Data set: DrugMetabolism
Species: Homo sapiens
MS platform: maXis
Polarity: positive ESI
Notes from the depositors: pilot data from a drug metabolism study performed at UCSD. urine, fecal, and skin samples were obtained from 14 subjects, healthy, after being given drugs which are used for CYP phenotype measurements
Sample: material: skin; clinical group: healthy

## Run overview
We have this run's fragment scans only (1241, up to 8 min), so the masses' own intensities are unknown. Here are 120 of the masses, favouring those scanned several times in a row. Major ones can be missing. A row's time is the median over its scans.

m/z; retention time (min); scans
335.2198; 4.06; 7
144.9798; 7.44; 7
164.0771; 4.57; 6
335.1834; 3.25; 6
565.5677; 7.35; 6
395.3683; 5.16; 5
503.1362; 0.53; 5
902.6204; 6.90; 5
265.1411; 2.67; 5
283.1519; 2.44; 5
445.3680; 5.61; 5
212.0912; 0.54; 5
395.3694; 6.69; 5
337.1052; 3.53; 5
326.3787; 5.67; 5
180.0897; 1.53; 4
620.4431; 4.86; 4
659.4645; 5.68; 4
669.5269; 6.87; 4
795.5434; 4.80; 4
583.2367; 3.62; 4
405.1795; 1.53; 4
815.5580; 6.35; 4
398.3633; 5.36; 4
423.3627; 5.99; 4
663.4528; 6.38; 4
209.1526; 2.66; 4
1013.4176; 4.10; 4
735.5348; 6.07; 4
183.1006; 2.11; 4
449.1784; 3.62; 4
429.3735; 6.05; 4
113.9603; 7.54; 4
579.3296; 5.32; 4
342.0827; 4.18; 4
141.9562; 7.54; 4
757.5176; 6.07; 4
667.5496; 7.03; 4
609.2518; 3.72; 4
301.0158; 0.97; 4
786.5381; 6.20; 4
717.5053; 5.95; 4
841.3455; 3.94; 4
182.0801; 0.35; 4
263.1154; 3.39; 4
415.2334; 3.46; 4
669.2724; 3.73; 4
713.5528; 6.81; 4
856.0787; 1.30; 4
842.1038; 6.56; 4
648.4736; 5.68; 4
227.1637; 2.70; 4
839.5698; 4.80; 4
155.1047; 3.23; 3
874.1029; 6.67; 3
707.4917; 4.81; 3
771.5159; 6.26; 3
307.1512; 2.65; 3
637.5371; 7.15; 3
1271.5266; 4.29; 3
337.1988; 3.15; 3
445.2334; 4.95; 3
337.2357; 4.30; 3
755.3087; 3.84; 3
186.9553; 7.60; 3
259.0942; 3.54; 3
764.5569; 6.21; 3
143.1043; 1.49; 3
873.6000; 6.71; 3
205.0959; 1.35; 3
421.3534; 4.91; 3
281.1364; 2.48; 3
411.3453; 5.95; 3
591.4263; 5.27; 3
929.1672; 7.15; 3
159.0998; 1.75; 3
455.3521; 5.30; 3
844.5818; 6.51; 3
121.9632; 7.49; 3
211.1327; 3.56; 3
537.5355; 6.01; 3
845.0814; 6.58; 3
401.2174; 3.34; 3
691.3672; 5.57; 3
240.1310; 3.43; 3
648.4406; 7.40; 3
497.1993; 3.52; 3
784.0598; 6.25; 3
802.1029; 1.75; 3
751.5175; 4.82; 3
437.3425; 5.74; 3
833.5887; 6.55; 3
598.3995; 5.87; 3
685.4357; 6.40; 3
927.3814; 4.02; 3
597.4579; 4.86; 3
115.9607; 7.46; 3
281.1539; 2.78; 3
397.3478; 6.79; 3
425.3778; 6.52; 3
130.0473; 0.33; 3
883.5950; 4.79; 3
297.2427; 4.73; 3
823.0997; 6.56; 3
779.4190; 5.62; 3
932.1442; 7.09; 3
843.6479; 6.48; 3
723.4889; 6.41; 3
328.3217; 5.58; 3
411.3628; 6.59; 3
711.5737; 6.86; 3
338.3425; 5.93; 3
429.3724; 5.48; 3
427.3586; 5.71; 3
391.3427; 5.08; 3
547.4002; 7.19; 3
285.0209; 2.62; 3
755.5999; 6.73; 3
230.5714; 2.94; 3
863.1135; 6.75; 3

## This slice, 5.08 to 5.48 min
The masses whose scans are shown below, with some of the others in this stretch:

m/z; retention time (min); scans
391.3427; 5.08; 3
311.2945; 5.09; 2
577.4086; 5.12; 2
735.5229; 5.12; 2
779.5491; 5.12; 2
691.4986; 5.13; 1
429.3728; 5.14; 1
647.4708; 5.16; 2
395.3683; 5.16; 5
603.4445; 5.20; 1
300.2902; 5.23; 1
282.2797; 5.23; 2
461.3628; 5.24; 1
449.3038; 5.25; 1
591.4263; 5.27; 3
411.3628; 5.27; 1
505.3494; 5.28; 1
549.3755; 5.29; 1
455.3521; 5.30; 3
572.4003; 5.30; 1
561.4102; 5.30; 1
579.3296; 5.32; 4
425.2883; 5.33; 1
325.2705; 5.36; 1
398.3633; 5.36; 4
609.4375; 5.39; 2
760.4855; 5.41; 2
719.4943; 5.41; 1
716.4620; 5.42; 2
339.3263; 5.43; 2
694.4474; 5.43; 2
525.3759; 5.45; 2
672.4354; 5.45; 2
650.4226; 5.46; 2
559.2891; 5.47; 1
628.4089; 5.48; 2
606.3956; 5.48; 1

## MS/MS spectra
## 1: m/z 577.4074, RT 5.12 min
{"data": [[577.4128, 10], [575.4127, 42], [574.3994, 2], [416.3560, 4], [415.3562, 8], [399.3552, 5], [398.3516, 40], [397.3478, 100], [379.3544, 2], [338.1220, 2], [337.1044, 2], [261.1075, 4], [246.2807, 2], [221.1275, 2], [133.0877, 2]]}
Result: Tentative composition C34H57O7+. A better scan would help confirm this.
Structure candidates for C34H56O7 [M+H]+, most likely first: CC1CCC2(CC3CC4C5CCC6CC(OC7OC(CO)C(O)C(O)C7O)CCC6(C)C5CCC4(C)C3C2C)OC1 0.16 | CC(C)C(C)CCC(C)C1CCC2C3CC=C4CC(OC5OC(CO)C(O)C(O)C5O)CCC4(C)C3C(=O)CC12C 0.10 | none of these 0.74
Assigned peaks: 397.3478 C28H45O+ | 415.3562 C28H47O2+ | 577.4128 precursor

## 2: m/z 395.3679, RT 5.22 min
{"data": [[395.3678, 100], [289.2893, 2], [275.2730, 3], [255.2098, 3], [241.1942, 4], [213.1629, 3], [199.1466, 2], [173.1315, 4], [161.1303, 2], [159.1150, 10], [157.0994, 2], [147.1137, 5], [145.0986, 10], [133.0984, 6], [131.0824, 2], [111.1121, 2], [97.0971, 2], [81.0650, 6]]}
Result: Tentative composition C29H47+. A better scan would help confirm this.
Assigned peaks: 157.0994 C12H13+ | 159.1150 C12H15+ | 161.1303 C12H17+ | 173.1315 C13H17+ | 199.1466 C15H19+ | 213.1629 C16H21+ | 241.1942 C18H25+ | 255.2098 C19H27+ | 275.2730 C20H35+ | 289.2893 C21H37+ | 395.3678 precursor

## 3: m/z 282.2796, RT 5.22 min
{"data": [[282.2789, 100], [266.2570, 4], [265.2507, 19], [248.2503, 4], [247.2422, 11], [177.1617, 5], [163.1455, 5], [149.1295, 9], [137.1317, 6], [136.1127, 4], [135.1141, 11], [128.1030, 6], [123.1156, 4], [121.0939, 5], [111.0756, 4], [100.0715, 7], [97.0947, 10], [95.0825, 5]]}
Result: Probably FA 18:1 amide, C18H35NO, as [M+H]+.

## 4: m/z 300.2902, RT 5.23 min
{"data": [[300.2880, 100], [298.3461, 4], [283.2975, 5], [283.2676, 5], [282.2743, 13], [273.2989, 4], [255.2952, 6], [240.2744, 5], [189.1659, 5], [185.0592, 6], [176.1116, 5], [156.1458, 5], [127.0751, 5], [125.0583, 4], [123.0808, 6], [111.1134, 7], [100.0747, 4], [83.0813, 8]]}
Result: Tentative composition C18H38NO2+.

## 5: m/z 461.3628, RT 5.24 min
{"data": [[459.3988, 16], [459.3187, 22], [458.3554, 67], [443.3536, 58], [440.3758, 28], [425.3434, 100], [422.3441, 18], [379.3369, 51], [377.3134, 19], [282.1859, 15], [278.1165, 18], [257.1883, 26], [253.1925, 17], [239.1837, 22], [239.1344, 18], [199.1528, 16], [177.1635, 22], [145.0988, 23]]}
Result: Tentative composition C29H49O4+.

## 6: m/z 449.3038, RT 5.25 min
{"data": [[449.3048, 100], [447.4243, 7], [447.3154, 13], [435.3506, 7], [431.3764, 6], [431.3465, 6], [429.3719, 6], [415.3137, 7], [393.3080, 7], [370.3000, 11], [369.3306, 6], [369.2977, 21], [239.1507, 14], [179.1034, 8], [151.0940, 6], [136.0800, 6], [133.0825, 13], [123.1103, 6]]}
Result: Mass differences fit H2S to 415.3137.

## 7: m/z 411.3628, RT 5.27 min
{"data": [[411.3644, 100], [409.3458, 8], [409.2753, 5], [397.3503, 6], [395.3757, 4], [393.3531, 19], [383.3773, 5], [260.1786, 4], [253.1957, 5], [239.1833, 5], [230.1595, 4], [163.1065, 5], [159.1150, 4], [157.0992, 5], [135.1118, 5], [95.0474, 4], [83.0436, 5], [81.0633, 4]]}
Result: Tentative composition C29H47O+.

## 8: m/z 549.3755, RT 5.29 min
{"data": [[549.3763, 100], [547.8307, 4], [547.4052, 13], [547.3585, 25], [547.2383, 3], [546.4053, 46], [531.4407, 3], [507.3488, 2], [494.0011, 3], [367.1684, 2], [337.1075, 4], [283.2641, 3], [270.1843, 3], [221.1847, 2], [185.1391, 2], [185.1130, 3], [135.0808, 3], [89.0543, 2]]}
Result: Tentative composition C32H53O7+. A better scan would help confirm this.

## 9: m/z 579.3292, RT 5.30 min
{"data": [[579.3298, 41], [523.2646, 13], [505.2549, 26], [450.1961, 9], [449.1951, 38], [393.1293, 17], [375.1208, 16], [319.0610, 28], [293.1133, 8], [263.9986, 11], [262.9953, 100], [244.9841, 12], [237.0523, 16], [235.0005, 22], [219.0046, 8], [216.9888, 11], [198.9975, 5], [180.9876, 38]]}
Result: Tentative composition C28H52O10P+. Another ion of the same compound would help confirm this.

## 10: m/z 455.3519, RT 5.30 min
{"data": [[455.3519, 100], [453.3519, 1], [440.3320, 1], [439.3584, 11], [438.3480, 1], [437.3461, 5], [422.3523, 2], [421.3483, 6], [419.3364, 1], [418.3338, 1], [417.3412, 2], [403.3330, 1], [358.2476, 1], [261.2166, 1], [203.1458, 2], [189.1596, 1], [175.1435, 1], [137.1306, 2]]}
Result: Tentative composition C30H47O3+.

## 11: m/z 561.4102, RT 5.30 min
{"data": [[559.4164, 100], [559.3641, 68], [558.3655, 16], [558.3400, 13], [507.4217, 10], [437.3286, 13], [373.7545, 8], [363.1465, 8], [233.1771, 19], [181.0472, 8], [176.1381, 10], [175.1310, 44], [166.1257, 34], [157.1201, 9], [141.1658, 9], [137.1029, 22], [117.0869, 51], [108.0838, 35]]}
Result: Tentative composition C34H57O6+. A better scan would help confirm this. Some main peaks are unassigned, so the spectrum may be mixed.

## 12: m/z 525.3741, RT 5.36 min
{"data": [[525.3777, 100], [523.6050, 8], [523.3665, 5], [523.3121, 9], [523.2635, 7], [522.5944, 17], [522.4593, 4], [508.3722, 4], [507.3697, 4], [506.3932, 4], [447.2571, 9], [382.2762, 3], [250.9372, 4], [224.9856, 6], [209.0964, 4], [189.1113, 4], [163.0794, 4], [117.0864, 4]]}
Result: Tentative composition C28H54NaO7+. A better scan would help confirm this.

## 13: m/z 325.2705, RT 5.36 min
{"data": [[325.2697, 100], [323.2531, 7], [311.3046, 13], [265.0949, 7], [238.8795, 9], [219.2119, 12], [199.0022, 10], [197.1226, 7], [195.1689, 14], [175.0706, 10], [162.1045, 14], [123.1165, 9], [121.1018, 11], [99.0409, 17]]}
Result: Tentative composition C20H37O3+. A better scan would help confirm this.

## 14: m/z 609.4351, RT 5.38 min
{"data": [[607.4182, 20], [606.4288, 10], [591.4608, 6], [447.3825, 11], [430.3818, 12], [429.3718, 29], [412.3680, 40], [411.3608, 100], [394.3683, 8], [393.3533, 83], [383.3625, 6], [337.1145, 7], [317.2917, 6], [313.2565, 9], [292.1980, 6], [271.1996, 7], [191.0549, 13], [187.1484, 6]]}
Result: Tentative composition C35H61O8+.
Assigned peaks: 187.1484 C14H19+ | 191.0549 C7H11O6+ | 383.3625 C28H47+ | 411.3608 C29H47O+ | 429.3718 C29H49O2+ | 447.3825 C29H51O3+

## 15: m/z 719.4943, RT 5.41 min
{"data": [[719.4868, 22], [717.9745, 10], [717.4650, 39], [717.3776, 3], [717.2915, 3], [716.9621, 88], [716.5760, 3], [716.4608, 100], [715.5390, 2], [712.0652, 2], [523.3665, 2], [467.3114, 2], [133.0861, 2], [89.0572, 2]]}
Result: Tentative composition C36H72NaO12+. Some main peaks are unassigned, so the spectrum may be mixed.

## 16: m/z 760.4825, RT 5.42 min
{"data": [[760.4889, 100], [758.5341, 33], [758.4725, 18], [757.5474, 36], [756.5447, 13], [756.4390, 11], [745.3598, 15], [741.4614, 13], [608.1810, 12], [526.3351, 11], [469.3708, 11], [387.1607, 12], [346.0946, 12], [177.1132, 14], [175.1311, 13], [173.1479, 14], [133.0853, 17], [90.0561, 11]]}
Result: By mass alone: 90.0561 C3H8NO2+.

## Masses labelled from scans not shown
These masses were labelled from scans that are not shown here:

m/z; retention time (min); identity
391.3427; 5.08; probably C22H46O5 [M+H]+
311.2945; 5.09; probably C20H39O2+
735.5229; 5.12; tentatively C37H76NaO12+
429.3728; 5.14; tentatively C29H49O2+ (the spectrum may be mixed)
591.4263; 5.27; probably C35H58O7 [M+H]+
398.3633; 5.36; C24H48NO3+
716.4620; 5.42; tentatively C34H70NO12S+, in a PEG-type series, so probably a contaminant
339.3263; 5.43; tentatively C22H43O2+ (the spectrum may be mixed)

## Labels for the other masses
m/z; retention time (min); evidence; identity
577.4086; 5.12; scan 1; tentatively C34H57O7+
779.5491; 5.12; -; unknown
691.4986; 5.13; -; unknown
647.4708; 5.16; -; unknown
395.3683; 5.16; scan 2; tentatively C29H47+
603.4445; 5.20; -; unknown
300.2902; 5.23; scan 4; tentatively C18H38NO2+
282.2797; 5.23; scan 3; likely FA 18:1 amide, C18H35NO [M+H]+, usually a lab contaminant
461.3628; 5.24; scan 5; tentatively C29H49O4+
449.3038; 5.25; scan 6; unknown
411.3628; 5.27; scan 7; tentatively C29H47O+
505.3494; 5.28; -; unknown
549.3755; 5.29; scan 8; tentatively C32H53O7+
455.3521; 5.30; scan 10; tentatively C30H47O3+
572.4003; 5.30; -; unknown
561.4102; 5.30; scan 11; tentatively C34H57O6+ (the spectrum may be mixed)
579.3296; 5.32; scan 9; tentatively C28H52O10P+
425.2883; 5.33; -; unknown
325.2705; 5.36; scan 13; tentatively C20H37O3+
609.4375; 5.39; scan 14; tentatively C35H61O8+
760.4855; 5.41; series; probably a PEG-type polymer or detergent, in a series with steps of C2H4O
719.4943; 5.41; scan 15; tentatively C36H72NaO12+ (the spectrum may be mixed)
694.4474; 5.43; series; probably a PEG-type polymer or detergent, in a series with steps of C2H4O
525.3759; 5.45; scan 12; tentatively C28H54NaO7+
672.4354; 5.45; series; probably a PEG-type polymer or detergent, in a series with steps of C2H4O
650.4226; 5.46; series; probably a PEG-type polymer or detergent, in a series with steps of C2H4O
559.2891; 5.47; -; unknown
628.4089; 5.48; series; probably a PEG-type polymer or detergent, in a series with steps of C2H4O
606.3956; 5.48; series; probably a PEG-type polymer or detergent, in a series with steps of C2H4O